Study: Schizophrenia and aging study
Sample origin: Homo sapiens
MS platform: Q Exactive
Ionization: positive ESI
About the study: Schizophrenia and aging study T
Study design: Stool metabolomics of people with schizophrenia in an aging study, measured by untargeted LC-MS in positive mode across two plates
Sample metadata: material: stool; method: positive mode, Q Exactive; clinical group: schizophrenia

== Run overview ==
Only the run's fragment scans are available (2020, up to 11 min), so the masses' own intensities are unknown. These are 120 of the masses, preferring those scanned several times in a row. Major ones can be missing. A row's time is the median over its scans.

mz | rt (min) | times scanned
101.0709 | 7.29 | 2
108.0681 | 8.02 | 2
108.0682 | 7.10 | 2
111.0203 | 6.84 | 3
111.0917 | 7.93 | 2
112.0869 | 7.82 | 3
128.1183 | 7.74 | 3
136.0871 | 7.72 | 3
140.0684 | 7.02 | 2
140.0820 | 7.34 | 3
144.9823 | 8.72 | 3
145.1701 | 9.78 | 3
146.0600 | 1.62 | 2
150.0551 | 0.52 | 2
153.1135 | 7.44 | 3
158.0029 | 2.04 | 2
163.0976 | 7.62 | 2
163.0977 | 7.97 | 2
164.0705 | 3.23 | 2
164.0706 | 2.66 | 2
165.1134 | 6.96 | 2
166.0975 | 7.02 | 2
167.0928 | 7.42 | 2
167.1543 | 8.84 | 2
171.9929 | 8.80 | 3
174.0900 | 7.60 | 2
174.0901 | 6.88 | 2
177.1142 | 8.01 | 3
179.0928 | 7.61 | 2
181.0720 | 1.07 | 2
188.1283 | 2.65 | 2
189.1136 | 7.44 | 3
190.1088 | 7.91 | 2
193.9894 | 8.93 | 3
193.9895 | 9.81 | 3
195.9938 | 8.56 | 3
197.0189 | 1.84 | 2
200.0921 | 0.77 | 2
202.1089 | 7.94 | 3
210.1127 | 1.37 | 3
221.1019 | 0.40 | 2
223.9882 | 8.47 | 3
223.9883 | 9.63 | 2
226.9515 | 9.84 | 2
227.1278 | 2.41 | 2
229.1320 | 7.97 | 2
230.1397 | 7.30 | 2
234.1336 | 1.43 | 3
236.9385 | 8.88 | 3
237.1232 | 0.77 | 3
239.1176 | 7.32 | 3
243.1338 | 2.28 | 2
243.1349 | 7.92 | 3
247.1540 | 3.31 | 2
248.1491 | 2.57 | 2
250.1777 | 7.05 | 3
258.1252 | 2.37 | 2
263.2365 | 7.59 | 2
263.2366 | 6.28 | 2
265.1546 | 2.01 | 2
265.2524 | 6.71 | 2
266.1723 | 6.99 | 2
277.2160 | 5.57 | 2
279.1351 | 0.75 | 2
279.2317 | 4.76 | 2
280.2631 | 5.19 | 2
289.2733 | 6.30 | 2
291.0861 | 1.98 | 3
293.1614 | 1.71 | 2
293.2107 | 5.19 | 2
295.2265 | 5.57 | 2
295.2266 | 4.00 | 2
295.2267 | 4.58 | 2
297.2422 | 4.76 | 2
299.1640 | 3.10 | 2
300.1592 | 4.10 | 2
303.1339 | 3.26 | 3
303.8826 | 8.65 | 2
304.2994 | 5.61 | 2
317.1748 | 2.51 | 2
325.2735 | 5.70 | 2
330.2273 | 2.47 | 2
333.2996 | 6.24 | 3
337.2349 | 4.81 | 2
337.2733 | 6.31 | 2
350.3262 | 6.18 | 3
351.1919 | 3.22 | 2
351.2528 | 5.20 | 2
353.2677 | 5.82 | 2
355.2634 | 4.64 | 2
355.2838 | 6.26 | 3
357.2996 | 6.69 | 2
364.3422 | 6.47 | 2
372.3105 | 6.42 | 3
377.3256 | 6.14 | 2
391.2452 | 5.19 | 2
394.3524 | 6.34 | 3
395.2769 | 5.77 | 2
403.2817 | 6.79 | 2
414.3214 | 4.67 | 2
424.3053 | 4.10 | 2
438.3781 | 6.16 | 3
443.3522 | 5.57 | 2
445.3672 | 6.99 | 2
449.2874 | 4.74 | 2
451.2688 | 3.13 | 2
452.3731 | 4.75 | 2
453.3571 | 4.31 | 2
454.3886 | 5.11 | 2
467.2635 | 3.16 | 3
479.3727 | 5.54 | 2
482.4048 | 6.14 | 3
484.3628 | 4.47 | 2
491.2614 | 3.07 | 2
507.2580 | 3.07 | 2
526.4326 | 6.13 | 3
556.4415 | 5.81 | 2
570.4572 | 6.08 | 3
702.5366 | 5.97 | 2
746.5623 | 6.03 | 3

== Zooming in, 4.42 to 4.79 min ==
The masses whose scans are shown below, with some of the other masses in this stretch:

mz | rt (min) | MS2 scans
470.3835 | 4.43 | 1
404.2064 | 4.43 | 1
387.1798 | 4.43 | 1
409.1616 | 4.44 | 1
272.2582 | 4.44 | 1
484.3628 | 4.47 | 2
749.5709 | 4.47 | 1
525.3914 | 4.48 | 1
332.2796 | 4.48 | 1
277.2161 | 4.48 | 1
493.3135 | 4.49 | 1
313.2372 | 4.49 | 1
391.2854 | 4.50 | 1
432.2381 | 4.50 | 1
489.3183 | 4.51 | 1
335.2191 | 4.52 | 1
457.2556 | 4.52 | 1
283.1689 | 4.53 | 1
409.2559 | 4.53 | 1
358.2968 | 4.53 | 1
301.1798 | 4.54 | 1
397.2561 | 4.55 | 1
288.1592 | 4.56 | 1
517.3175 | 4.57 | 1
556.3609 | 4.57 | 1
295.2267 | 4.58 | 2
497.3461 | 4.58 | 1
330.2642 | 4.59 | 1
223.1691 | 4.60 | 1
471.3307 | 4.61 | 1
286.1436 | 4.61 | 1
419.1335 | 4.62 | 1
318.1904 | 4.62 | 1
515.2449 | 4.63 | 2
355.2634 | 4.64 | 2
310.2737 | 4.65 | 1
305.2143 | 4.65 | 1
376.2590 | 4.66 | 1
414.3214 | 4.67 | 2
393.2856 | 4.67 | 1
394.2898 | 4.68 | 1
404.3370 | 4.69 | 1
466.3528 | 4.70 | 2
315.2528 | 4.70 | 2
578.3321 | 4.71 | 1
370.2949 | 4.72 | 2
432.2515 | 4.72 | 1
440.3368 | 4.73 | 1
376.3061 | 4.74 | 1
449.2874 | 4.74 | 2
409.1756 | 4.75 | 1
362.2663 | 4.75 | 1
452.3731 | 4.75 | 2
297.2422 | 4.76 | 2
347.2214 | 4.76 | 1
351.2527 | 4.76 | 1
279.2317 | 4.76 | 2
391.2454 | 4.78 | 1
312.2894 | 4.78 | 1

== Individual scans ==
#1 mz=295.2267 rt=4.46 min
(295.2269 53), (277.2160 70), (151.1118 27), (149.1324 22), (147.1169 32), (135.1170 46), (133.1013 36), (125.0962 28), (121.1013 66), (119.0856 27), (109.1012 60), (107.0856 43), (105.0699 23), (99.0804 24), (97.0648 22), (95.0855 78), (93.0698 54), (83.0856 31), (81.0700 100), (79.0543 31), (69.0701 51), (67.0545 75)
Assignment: Ion formula C18H31O3+; adduct and structure open. Confidence 1.00.
Peak formulas, by exact mass:
  m/z 67.0545 C5H7+
  m/z 69.0701 C5H9+
  m/z 79.0543 C6H7+
  m/z 81.0700 C6H9+
  m/z 83.0856 C6H11+
  m/z 93.0698 C7H9+
  m/z 95.0855 C7H11+
  m/z 97.0648 C6H9O+ (C12H22O2 lost)
  m/z 99.0804 C6H11O+ (C12H20O2 lost)
  m/z 105.0699 C8H9+ (C10H22O3 lost)
  m/z 107.0856 C8H11+ (C10H20O3 lost)
  m/z 109.1012 C8H13+ (C10H18O3 lost)
  m/z 119.0856 C9H11+ (C9H20O3 lost)
  m/z 121.1013 C9H13+ (C9H18O3 lost)
  m/z 125.0962 C8H13O+ (C10H18O2 lost)
  m/z 133.1013 C10H13+ (C8H18O3 lost)
  m/z 135.1170 C10H15+ (C8H16O3 lost)
  m/z 147.1169 C11H15+ (C7H16O3 lost)
  m/z 149.1324 C11H17+ (C7H14O3 lost)
  m/z 151.1118 C10H15O+ (C8H16O2 lost)
  m/z 277.2160 C18H29O2+ (H2O lost)
  m/z 295.2269 C18H31O3+ (precursor)

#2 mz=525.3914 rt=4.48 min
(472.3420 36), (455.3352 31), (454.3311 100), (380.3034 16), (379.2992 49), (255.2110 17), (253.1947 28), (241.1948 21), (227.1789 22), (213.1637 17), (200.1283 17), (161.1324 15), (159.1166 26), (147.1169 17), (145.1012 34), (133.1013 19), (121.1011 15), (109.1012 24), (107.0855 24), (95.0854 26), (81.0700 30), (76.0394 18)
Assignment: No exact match. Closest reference: trihydroxycholestanoic acid, CC(CCCC(C)C1CCC2C3C(O)CC4CC(O)CCC4(C)C3CC(O)C12C)C(=O)O ([M+NH4]+ 468.3684), shifted by +57.0215 (+C2H3NO). Ion C29H53N2O6+, neutral C29H49NO6. The scaffold is a hypothesis.
Peak formulas, by exact mass:
  m/z 81.0700 C6H9+
  m/z 95.0854 C7H11+
  m/z 107.0855 C8H11+
  m/z 109.1012 C8H13+
  m/z 121.1011 C9H13+
  m/z 133.1013 C10H13+
  m/z 145.1012 C11H13+
  m/z 147.1169 C11H15+
  m/z 159.1166 C12H15+
  m/z 161.1324 C12H17+
  m/z 213.1637 C16H21+
  m/z 227.1789 C17H23+
  m/z 241.1948 C18H25+
  m/z 253.1947 C19H25+
  m/z 255.2110 C19H27+
  m/z 379.2992 C27H39O+
  m/z 454.3311 C29H44NO3+
  m/z 472.3420 C29H46NO4+ (2 H2O + NH3 lost)

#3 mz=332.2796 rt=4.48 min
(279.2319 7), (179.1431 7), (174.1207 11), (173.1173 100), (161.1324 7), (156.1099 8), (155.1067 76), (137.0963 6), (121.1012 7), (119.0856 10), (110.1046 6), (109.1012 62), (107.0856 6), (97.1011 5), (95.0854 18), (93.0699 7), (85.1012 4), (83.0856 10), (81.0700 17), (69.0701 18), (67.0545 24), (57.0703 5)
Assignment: C18H38NO4+; most likely C18H34O4 as [M+NH4]+. No structure assigned. Confidence 0.86.
Peak formulas, by exact mass:
  m/z 57.0703 C4H9+
  m/z 67.0545 C5H7+
  m/z 69.0701 C5H9+
  m/z 81.0700 C6H9+
  m/z 83.0856 C6H11+
  m/z 85.1012 C6H13+
  m/z 93.0699 C7H9+
  m/z 95.0854 C7H11+
  m/z 97.1011 C7H13+
  m/z 107.0856 C8H11+
  m/z 109.1012 C8H13+
  m/z 119.0856 C9H11+
  m/z 121.1012 C9H13+
  m/z 137.0963 C9H13O+
  m/z 155.1067 C9H15O2+
  m/z 161.1324 C12H17+
  m/z 173.1173 C9H17O3+ (C9H21NO lost)
  m/z 179.1431 C12H19O+
  m/z 279.2319 C18H31O2+ (2 H2O + NH3 lost)

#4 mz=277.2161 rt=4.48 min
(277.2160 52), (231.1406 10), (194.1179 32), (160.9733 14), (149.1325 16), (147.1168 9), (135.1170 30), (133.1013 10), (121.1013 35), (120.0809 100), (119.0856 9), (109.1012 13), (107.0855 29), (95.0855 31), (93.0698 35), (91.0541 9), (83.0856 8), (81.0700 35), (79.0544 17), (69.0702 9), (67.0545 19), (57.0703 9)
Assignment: Low-mass fragments fit 149.1325 C11H17+, 147.1168 C11H15+, 135.1170 C10H15+, 133.1013 C10H13+, 121.1013 C9H13+, 119.0856 C9H11+, 109.1012 C8H13+, 107.0855 C8H11+, 95.0855 C7H11+, 93.0698 C7H9+, 91.0541 C7H7+, 83.0856 C6H11+, 81.0700 C6H9+, 79.0544 C6H7+, 69.0702 C5H9+, 67.0545 C5H7+, 57.0703 C4H9+. No formula scored well. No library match.

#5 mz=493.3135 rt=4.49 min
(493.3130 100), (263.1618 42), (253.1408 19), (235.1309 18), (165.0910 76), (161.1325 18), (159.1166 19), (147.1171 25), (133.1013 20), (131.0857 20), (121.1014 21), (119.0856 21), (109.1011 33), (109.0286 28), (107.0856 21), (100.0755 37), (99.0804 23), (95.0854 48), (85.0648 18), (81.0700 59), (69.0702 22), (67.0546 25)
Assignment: Low-mass fragments fit 165.0910 C10H13O2+, 161.1325 C12H17+, 159.1166 C12H15+, 147.1171 C11H15+, 133.1013 C10H13+, 131.0857 C10H11+, 121.1014 C9H13+, 119.0856 C9H11+, 109.1011 C8H13+, 109.0286 C6H5O2+, 107.0856 C8H11+, 100.0755 C5H10NO+, 99.0804 C6H11O+, 95.0854 C7H11+, 85.0648 C5H9O+, 81.0700 C6H9+, 69.0702 C5H9+, 67.0546 C5H7+. No formula scored well. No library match.

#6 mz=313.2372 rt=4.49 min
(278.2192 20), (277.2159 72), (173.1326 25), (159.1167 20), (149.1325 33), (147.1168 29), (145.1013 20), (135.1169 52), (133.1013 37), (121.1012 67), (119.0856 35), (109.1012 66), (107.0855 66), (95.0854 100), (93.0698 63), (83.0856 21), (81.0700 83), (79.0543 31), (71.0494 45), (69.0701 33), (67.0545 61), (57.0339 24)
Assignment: Tentatively the lipid FA 18:1;O3 (C18H34O5, [M+H-H2O]+). Confidence 0.50.
Peak formulas, by exact mass:
  m/z 57.0339 C3H5O+
  m/z 67.0545 C5H7+
  m/z 69.0701 C5H9+
  m/z 71.0494 C4H7O+
  m/z 79.0543 C6H7+
  m/z 81.0700 C6H9+
  m/z 83.0856 C6H11+
  m/z 93.0698 C7H9+
  m/z 95.0854 C7H11+
  m/z 107.0855 C8H11+
  m/z 109.1012 C8H13+
  m/z 119.0856 C9H11+
  m/z 121.1012 C9H13+ (C9H20O4 lost)
  m/z 133.1013 C10H13+
  m/z 135.1169 C10H15+ (C8H18O4 lost)
  m/z 145.1013 C11H13+
  m/z 147.1168 C11H15+
  m/z 149.1325 C11H17+ (C7H16O4 lost)
  m/z 159.1167 C12H15+
  m/z 277.2159 C18H29O2+ (2 H2O lost)

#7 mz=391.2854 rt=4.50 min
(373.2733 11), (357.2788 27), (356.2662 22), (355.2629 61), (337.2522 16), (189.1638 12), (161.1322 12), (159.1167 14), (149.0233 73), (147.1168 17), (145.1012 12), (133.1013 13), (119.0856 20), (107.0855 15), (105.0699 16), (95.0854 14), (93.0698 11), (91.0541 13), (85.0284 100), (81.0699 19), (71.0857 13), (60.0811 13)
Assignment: Best ion formula, uncertain: C24H39O4+. Confidence 0.54.
Peak formulas, by exact mass:
  m/z 71.0857 C5H11+
  m/z 81.0699 C6H9+
  m/z 85.0284 C4H5O2+
  m/z 91.0541 C7H7+
  m/z 93.0698 C7H9+
  m/z 95.0854 C7H11+
  m/z 105.0699 C8H9+
  m/z 107.0855 C8H11+
  m/z 119.0856 C9H11+
  m/z 133.1013 C10H13+
  m/z 145.1012 C11H13+
  m/z 147.1168 C11H15+
  m/z 149.0233 C8H5O3+
  m/z 159.1167 C12H15+
  m/z 161.1322 C12H17+
  m/z 189.1638 C14H21+
  m/z 337.2522 C24H33O+ (3 H2O lost)
  m/z 355.2629 C24H35O2+ (2 H2O lost)
  m/z 373.2733 C24H37O3+ (H2O lost)

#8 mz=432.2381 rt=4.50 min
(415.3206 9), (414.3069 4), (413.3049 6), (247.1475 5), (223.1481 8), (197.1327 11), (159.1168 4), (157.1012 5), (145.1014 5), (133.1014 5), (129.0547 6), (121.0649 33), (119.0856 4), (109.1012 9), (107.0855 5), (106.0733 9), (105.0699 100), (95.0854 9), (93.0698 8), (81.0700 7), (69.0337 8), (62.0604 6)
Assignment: Best ion formula, uncertain: C24H34NO6+. Confidence 0.66.
Ranked candidates for C24H30O6 [M+NH4]+:
  Cc1ccc(C2OC3COC(c4ccc(C(C)C)cc4)OC3C(C(O)CO)O2)cc1 (in silico), p=9%
  CCc1ccc(C2OC3COC(c4ccc(CC)cc4)OC3C(C(O)CO)O2)cc1, p=3%
  Cc1ccc(C2OCC3OC(c4ccc(C(C)C)cc4)OC(C(O)CO)C3O2)cc1 (in silico), p=3%
  other, p=85%
Peak formulas, by exact mass:
  m/z 69.0337 C4H5O+
  m/z 81.0700 C6H9+
  m/z 93.0698 C7H9+
  m/z 95.0854 C7H11+
  m/z 105.0699 C8H9+
  m/z 107.0855 C8H11+
  m/z 109.1012 C8H13+
  m/z 119.0856 C9H11+
  m/z 121.0649 C8H9O+
  m/z 129.0547 C6H9O3+
  m/z 133.1014 C10H13+
  m/z 145.1014 C11H13+
  m/z 157.1012 C12H13+
  m/z 159.1168 C12H15+
  m/z 197.1327 C15H17+
  m/z 223.1481 C17H19+

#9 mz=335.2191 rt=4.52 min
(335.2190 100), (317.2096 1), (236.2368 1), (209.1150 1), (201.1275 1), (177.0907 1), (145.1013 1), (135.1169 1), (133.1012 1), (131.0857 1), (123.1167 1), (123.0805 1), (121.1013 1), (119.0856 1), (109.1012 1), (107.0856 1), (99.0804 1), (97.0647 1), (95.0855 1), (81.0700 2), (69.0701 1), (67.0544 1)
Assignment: Best ion formula, uncertain: C18H32NaO4+. Confidence 0.68.
Peak formulas, by exact mass:
  m/z 67.0544 C5H7+
  m/z 69.0701 C5H9+
  m/z 81.0700 C6H9+
  m/z 95.0855 C7H11+
  m/z 97.0647 C6H9O+
  m/z 99.0804 C6H11O+
  m/z 107.0856 C8H11+
  m/z 109.1012 C8H13+
  m/z 119.0856 C9H11+
  m/z 121.1013 C9H13+
  m/z 123.0805 C8H11O+
  m/z 123.1167 C9H15+
  m/z 131.0857 C10H11+
  m/z 133.1012 C10H13+
  m/z 135.1169 C10H15+
  m/z 145.1013 C11H13+
  m/z 177.0907 C11H13O2+
  m/z 209.1150 C10H18NaO3+ (C8H14O lost)
  m/z 317.2096 C18H30NaO3+ (H2O lost)
  m/z 335.2190 C18H32NaO4+ (precursor)

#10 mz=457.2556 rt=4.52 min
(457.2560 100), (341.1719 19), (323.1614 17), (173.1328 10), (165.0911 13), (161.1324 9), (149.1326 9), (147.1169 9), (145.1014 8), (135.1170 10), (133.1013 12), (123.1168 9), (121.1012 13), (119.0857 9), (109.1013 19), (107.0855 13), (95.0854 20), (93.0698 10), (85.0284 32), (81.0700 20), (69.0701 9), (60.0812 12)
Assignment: Best ion formula, uncertain: C25H38NaO6+. Confidence 0.69.
Peak formulas, by exact mass:
  m/z 69.0701 C5H9+
  m/z 81.0700 C6H9+
  m/z 85.0284 C4H5O2+
  m/z 93.0698 C7H9+
  m/z 95.0854 C7H11+
  m/z 107.0855 C8H11+
  m/z 109.1013 C8H13+
  m/z 119.0857 C9H11+
  m/z 121.1012 C9H13+
  m/z 123.1168 C9H15+
  m/z 133.1013 C10H13+
  m/z 135.1170 C10H15+
  m/z 145.1014 C11H13+
  m/z 147.1169 C11H15+
  m/z 149.1326 C11H17+
  m/z 161.1324 C12H17+
  m/z 165.0911 C10H13O2+
  m/z 173.1328 C13H17+
  m/z 323.1614 C19H24NaO3+ (C6H14O3 lost)
  m/z 341.1719 C19H26NaO4+ (C6H12O2 lost)
  m/z 457.2560 C25H38NaO6+ (precursor)

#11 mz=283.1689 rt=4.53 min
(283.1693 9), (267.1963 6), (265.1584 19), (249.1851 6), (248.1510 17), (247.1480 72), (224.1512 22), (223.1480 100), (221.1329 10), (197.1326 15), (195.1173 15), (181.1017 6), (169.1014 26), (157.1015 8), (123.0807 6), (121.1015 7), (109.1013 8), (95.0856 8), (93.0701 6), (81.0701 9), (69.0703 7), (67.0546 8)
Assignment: Ion formula C19H23O2+; adduct and structure open. Confidence 1.00.
Peak formulas, by exact mass:
  m/z 67.0546 C5H7+
  m/z 69.0703 C5H9+
  m/z 81.0701 C6H9+
  m/z 93.0701 C7H9+ (C12H14O2 lost)
  m/z 95.0856 C7H11+ (C12H12O2 lost)
  m/z 109.1013 C8H13+ (C11H10O2 lost)
  m/z 121.1015 C9H13+ (C10H10O2 lost)
  m/z 123.0807 C8H11O+ (C11H12O lost)
  m/z 157.1015 C12H13+ (C7H10O2 lost)
  m/z 169.1014 C13H13+ (C6H10O2 lost)
  m/z 181.1017 C14H13+ (C5H10O2 lost)
  m/z 195.1173 C15H15+ (C4H8O2 lost)
  m/z 197.1326 C15H17+ (C4H6O2 lost)
  m/z 221.1329 C17H17+ (C2H6O2 lost)
  m/z 223.1480 C17H19+ (C2H4O2 lost)
  m/z 247.1480 C19H19+ (2 H2O lost)
  m/z 265.1584 C19H21O+ (H2O lost)
  m/z 283.1693 C19H23O2+ (precursor)

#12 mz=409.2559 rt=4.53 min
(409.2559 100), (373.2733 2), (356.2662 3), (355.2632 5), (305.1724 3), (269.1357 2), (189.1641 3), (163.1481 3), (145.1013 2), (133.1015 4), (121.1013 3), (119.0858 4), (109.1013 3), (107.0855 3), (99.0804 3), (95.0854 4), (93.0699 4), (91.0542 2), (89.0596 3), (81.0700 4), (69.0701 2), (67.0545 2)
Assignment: C21H38NaO6+; most likely C21H38O6 as [M+Na]+. No structure assigned. Another ion of the same compound would help confirm this. Confidence 0.90.
Peak formulas, by exact mass:
  m/z 67.0545 C5H7+
  m/z 69.0701 C5H9+
  m/z 81.0700 C6H9+
  m/z 91.0542 C7H7+
  m/z 93.0699 C7H9+
  m/z 95.0854 C7H11+
  m/z 99.0804 C6H11O+
  m/z 107.0855 C8H11+
  m/z 109.1013 C8H13+
  m/z 119.0858 C9H11+
  m/z 121.1013 C9H13+
  m/z 133.1015 C10H13+
  m/z 145.1013 C11H13+
  m/z 163.1481 C12H19+
  m/z 189.1641 C14H21+
  m/z 269.1357 C12H22NaO5+ (C9H16O lost)
  m/z 305.1724 C16H26NaO4+ (C5H12O2 lost)
  m/z 409.2559 C21H38NaO6+ (precursor)

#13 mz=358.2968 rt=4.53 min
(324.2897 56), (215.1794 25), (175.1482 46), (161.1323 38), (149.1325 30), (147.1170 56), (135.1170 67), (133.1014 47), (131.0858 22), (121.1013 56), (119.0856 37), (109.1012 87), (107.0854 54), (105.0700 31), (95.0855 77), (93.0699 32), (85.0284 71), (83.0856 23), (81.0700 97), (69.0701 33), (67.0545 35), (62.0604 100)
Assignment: Low-mass fragments fit 149.1325 C11H17+, 147.1170 C11H15+, 135.1170 C10H15+, 133.1014 C10H13+, 131.0858 C10H11+, 121.1013 C9H13+, 119.0856 C9H11+, 109.1012 C8H13+, 107.0854 C8H11+, 105.0700 C8H9+, 95.0855 C7H11+, 93.0699 C7H9+, 85.0284 C4H5O2+, 83.0856 C6H11+, 81.0700 C6H9+, 69.0701 C5H9+, 67.0545 C5H7+, 62.0604 C2H8NO+. No formula scored well. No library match.

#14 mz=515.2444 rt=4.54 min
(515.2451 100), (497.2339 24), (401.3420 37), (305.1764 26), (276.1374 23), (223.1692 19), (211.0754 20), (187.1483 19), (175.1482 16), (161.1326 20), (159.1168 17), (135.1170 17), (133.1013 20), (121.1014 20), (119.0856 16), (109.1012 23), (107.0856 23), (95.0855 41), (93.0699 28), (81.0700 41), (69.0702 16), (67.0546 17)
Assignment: Precursor loses H2O to 497.2339. Low-mass fragments fit 161.1326 C12H17+, 159.1168 C12H15+, 135.1170 C10H15+, 133.1013 C10H13+, 121.1014 C9H13+, 119.0856 C9H11+, 109.1012 C8H13+, 107.0856 C8H11+, 95.0855 C7H11+, 93.0699 C7H9+, 81.0700 C6H9+, 69.0702 C5H9+, 67.0546 C5H7+. No formula scored well. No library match.

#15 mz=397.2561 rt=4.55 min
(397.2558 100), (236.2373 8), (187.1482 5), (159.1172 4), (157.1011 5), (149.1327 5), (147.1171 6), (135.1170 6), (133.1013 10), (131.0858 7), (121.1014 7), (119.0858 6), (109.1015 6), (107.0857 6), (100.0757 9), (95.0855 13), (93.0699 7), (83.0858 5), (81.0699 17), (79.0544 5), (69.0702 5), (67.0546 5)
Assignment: C20H38NaO6+; most likely C20H38O6 as [M+Na]+. No structure assigned. Another ion of the same compound would help confirm this. Confidence 0.87.
Peak formulas, by exact mass:
  m/z 67.0546 C5H7+
  m/z 69.0702 C5H9+
  m/z 79.0544 C6H7+
  m/z 81.0699 C6H9+
  m/z 83.0858 C6H11+
  m/z 93.0699 C7H9+
  m/z 95.0855 C7H11+
  m/z 107.0857 C8H11+
  m/z 109.1015 C8H13+
  m/z 119.0858 C9H11+
  m/z 121.1014 C9H13+
  m/z 131.0858 C10H11+
  m/z 133.1013 C10H13+
  m/z 135.1170 C10H15+
  m/z 147.1171 C11H15+
  m/z 149.1327 C11H17+
  m/z 157.1011 C12H13+
  m/z 159.1172 C12H15+
  m/z 187.1482 C14H19+
  m/z 397.2558 C20H38NaO6+ (precursor)

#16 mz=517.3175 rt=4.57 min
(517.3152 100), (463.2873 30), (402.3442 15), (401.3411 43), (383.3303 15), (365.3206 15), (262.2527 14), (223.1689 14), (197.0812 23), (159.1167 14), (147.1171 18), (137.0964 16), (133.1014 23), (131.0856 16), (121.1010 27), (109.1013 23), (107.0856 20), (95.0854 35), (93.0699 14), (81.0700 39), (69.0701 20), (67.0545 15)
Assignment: Precursor loses 3 H2O to 463.2873. Low-mass fragments fit 159.1167 C12H15+, 147.1171 C11H15+, 137.0964 C9H13O+, 133.1014 C10H13+, 131.0856 C10H11+, 121.1010 C9H13+, 109.1013 C8H13+, 107.0856 C8H11+, 95.0854 C7H11+, 93.0699 C7H9+, 81.0700 C6H9+, 69.0701 C5H9+, 67.0545 C5H7+. No formula scored well. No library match.

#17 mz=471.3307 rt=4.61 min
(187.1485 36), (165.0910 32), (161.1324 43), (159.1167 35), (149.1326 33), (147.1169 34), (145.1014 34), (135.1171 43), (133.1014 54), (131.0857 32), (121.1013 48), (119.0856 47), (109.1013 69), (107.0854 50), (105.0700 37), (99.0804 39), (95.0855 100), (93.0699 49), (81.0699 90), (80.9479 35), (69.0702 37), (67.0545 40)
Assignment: Tentative formulas, best first: C26H47O7+ 0.77. If right, neutral C26H46O7, [M+H]+. If C26H47O7+: assigned ions: 187.1485 C14H19+, 165.0910 C10H13O2+, 161.1324 C12H17+, 159.1167 C12H15+, 149.1326 C11H17+, 147.1169 C11H15+, 145.1014 C11H13+, 135.1171 C10H15+, 133.1014 C10H13+, 131.0857 C10H11+, 121.1013 C9H13+, 119.0856 C9H11+, 109.1013 C8H13+, 107.0854 C8H11+, 105.0700 C8H9+, 99.0804 C6H11O+, 95.0855 C7H11+, 93.0699 C7H9+, 81.0699 C6H9+, 69.0702 C5H9+, 67.0545 C5H7+. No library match.

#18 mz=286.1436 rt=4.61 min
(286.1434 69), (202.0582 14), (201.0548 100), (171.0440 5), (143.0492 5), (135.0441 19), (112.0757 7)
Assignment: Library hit: Piperine; C17H19NO3; [M+H]+; O=C(C=CC=Cc1ccc2c(c1)OCO2)N1CCCCC1.
Peak formulas, by exact mass:
  m/z 112.0757 C6H10NO+ (C11H10O2 lost)
  m/z 135.0441 C8H7O2+ (C9H13NO lost)
  m/z 143.0492 C10H7O+ (C7H13NO2 lost)
  m/z 171.0440 C11H7O2+ (C6H13NO lost)
  m/z 201.0548 C12H9O3+ (C5H11N lost)
  m/z 286.1434 C17H20NO3+ (precursor)

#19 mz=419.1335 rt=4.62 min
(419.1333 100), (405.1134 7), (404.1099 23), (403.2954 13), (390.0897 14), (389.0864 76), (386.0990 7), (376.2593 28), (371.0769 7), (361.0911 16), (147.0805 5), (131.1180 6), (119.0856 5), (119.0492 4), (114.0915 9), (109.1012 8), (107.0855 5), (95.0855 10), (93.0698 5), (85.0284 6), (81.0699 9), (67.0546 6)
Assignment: C21H23O9+; most likely C21H22O9 as [M+H]+. No structure assigned. Confidence 0.85.
Ranked candidates for C21H22O9 [M+H]+:
  Natsudaidain, COc1ccc(-c2oc3c(OC)c(OC)c(OC)c(OC)c3c(=O)c2O)cc1OC, p=10%
  8-Hydroxy-3,5,7,3',4',5'-hexamethoxyflavone, COc1cc(-c2oc3c(O)c(OC)cc(OC)c3c(=O)c2OC)cc(OC)c1OC, p=8%
  Gardenin A, COc1cc(-c2cc(=O)c3c(O)c(OC)c(OC)c(OC)c3o2)cc(OC)c1OC, p=5%
  other, p=77%
Peak formulas, by exact mass:
  m/z 67.0546 C5H7+
  m/z 81.0699 C6H9+
  m/z 85.0284 C4H5O2+
  m/z 93.0698 C7H9+
  m/z 95.0855 C7H11+
  m/z 107.0855 C8H11+
  m/z 109.1012 C8H13+
  m/z 119.0492 C8H7O+
  m/z 119.0856 C9H11+
  m/z 147.0805 C10H11O+
  m/z 361.0911 C18H17O8+ (C3H6O lost)
  m/z 371.0769 C19H15O8+
  m/z 389.0864 C19H17O9+ (C2H6 lost)
  m/z 404.1099 C20H20O9+•
  m/z 419.1333 C21H23O9+ (precursor)

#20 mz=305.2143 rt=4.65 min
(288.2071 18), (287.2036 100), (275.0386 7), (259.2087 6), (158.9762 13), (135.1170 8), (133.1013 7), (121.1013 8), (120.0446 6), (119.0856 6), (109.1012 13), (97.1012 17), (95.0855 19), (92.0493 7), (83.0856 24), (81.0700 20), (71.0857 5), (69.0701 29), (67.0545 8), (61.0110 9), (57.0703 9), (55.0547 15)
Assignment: C16H33O3S+; most likely C16H32O3S as [M+H]+. No structure assigned. Confidence 0.94.
Peak formulas, by exact mass:
  m/z 55.0547 C4H7+
  m/z 57.0703 C4H9+
  m/z 61.0110 C2H5S+
  m/z 67.0545 C5H7+
  m/z 69.0701 C5H9+
  m/z 71.0857 C5H11+
  m/z 81.0700 C6H9+
  m/z 83.0856 C6H11+
  m/z 95.0855 C7H11+
  m/z 97.1012 C7H13+
  m/z 109.1012 C8H13+
  m/z 119.0856 C9H11+
  m/z 121.1013 C9H13+
  m/z 133.1013 C10H13+
  m/z 135.1170 C10H15+
  m/z 259.2087 C15H31OS+ (CH2O2 lost)
  m/z 287.2036 C16H31O2S+ (H2O lost)

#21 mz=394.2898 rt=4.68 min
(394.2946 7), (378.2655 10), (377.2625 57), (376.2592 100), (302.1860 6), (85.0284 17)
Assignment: Tentatively CC(C)(C)C(=O)Nc1cc(NC(=O)C(C)(C)C)cc(NC(=O)C(C)(C)C)c1 (C21H33N3O3, [M+NH4]+). Confidence 0.54. Likely class: Benzene and substituted derivatives. What was isolated is the M+1 isotope of that ion.

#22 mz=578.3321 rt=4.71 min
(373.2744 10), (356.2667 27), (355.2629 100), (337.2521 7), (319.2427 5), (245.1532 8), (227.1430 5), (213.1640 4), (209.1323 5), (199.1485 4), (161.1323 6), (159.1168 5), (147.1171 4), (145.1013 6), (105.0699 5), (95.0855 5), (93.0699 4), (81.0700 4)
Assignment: C31H48NO9+; most likely C31H44O9 as [M+NH4]+. No structure assigned. Confidence 0.88.
Ranked candidates for C31H44O9 [M+NH4]+:
  CC(CCC(=O)O)C1CCC2C3C(O)CC4CC(OC(=O)c5cc(O)c(O)c(O)c5)CCC4(C)C3CC(O)C12C (in silico), p=14%
  other, p=86%
Peak formulas, by exact mass:
  m/z 81.0700 C6H9+
  m/z 93.0699 C7H9+
  m/z 95.0855 C7H11+
  m/z 105.0699 C8H9+
  m/z 145.1013 C11H13+
  m/z 147.1171 C11H15+
  m/z 159.1168 C12H15+
  m/z 161.1323 C12H17+
  m/z 199.1485 C15H19+
  m/z 209.1323 C16H17+
  m/z 213.1640 C16H21+
  m/z 227.1430 C16H19O+
  m/z 245.1532 C16H21O2+
  m/z 319.2427 C24H31+
  m/z 337.2521 C24H33O+
  m/z 355.2629 C24H35O2+
  m/z 373.2744 C24H37O3+

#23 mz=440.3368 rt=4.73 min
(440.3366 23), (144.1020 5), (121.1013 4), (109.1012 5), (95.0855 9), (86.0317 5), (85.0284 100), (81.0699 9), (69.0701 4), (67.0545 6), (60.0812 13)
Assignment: acylcarnitine; CAR 18:2;O; C25H45NO5; [M+H]+.
Peak formulas, by exact mass:
  m/z 60.0812 C3H10N+
  m/z 67.0545 C5H7+
  m/z 69.0701 C5H9+
  m/z 81.0699 C6H9+
  m/z 85.0284 C4H5O2+
  m/z 95.0855 C7H11+
  m/z 109.1012 C8H13+
  m/z 121.1013 C9H13+
  m/z 144.1020 C7H14NO2+
  m/z 440.3366 C25H46NO5+ (precursor)

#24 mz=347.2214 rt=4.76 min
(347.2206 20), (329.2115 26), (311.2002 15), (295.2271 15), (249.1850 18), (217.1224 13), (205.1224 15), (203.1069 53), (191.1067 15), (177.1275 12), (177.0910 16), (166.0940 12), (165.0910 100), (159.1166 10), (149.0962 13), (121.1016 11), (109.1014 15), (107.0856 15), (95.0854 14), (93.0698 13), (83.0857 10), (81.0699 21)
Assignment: C21H31O4+; most likely C21H30O4 as [M+H]+. No structure assigned. Confidence 0.93.
Ranked candidates for C21H30O4 [M+H]+:
  Cc1c(C)c2c(c(C)c1O)C=CC(C)(CCCC(C)CCC(=O)O)O2 (in silico), p=13%
  other, p=87%
Peak formulas, by exact mass:
  m/z 81.0699 C6H9+
  m/z 83.0857 C6H11+
  m/z 93.0698 C7H9+
  m/z 95.0854 C7H11+
  m/z 107.0856 C8H11+
  m/z 109.1014 C8H13+
  m/z 121.1016 C9H13+
  m/z 149.0962 C10H13O+ (C11H18O3 lost)
  m/z 159.1166 C12H15+ (C9H16O4 lost)
  m/z 165.0910 C10H13O2+ (C11H18O2 lost)
  m/z 177.0910 C11H13O2+ (C10H18O2 lost)
  m/z 177.1275 C12H17O+ (C9H14O3 lost)
  m/z 191.1067 C12H15O2+ (C9H16O2 lost)
  m/z 203.1069 C13H15O2+ (C8H16O2 lost)
  m/z 205.1224 C13H17O2+ (C8H14O2 lost)
  m/z 217.1224 C14H17O2+ (C7H14O2 lost)
  m/z 249.1850 C16H25O2+ (C5H6O2 lost)
  m/z 311.2002 C21H27O2+ (2 H2O lost)
  m/z 329.2115 C21H29O3+ (H2O lost)
  m/z 347.2206 C21H31O4+ (precursor)

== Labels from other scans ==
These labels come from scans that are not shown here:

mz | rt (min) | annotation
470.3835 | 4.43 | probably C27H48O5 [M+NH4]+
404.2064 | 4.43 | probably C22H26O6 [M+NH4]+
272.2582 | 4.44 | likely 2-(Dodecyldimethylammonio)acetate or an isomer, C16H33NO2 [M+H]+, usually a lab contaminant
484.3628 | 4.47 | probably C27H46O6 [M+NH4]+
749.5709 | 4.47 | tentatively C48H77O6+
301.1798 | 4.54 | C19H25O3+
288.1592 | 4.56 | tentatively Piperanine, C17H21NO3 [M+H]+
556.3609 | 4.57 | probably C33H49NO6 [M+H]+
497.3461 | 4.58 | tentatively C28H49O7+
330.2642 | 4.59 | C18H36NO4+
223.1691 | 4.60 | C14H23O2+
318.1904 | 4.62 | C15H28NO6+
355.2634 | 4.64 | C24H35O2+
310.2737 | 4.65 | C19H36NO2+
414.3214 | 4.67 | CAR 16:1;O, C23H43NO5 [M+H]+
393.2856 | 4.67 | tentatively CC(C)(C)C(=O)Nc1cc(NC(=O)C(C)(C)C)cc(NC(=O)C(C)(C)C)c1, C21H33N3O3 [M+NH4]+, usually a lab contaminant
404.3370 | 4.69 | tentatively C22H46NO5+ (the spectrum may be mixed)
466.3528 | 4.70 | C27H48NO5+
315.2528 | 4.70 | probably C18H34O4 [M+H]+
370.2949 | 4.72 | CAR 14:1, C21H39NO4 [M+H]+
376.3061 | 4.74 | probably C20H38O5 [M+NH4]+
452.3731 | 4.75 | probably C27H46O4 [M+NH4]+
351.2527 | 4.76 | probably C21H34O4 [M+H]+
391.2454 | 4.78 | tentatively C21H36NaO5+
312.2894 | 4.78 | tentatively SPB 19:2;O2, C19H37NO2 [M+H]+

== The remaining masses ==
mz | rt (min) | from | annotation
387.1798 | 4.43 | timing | probably [M+H]+ of the molecule that gives 404.2064 (C22H26O6)
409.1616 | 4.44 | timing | probably [M+Na]+ of the molecule that gives 404.2064 (C22H26O6)
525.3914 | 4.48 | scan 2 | probably C29H49NO6 [M+NH4]+
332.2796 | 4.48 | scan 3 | probably C18H34O4 [M+NH4]+
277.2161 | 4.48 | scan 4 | not assigned
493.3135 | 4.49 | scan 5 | not assigned
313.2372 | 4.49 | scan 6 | tentatively FA 18:1;O3, C18H34O5 [M+H-H2O]+
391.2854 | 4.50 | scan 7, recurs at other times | tentatively C24H39O4+ (perhaps background, or a peak's tail)
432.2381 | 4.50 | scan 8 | tentatively C24H34NO6+
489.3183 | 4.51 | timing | probably [M+Na]+ of the molecule that gives 484.3628 (C27H46O6)
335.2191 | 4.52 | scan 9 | tentatively C18H32NaO4+
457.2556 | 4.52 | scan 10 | tentatively C25H38NaO6+
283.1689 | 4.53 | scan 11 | C19H23O2+
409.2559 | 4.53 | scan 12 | probably C21H38O6 [M+Na]+
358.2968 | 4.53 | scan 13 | not assigned
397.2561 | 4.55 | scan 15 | probably C20H38O6 [M+Na]+
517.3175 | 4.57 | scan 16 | not assigned
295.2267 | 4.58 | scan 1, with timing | probably [M+H-2H2O]+ of the molecule that gives 313.2372 (tentatively FA 18:1;O3)
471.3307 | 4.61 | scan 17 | not assigned
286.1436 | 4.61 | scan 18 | putatively Piperine, C17H19NO3 [M+H]+
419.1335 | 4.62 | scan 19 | probably C21H22O9 [M+H]+
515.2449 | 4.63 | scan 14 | not assigned
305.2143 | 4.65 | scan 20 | probably C16H32O3S [M+H]+
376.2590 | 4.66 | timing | probably [M+H]+ of the molecule that gives 393.2856 (C21H33N3O3), usually a lab contaminant
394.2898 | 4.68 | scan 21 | perhaps an isotope peak of C21H37N4O3+
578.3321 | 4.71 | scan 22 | probably C31H44O9 [M+NH4]+
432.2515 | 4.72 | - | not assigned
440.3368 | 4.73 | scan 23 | CAR 18:2;O, C25H45NO5 [M+H]+
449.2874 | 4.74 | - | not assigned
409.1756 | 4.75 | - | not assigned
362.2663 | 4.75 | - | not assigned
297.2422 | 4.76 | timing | probably [M+H-H2O]+ of the molecule that gives 315.2528 (C18H34O4)
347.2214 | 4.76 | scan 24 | probably C21H30O4 [M+H]+
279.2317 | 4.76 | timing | probably [M+H-2H2O]+ of the molecule that gives 315.2528 (C18H34O4)

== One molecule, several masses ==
- At 4.43 min, 3 masses probably come from one molecule, C22H26O6: 404.2064 [M+NH4]+, 387.1798 [M+H]+ and 409.1616 [M+Na]+.
- At 4.47 min, 2 masses probably come from one molecule, C27H46O6: 484.3628 [M+NH4]+ and 489.3183 [M+Na]+.
- At 4.49 min, 2 masses probably come from one molecule, tentatively FA 18:1;O3 (C18H34O5): 313.2372 [M+H-H2O]+ and 295.2267 [M+H-2H2O]+.
- At 4.67 min, 2 masses probably come from one molecule, tentatively CC(C)(C)C(=O)Nc1cc(NC(=O)C(C)(C)C)cc(NC(=O)C(C)(C)C)c1 (C21H33N3O3), usually a lab contaminant: 393.2856 [M+NH4]+ and 376.2590 [M+H]+.
- At 4.70 min, 3 masses probably come from one molecule, C18H34O4: 315.2528 [M+H]+, 297.2422 [M+H-H2O]+ and 279.2317 [M+H-2H2O]+.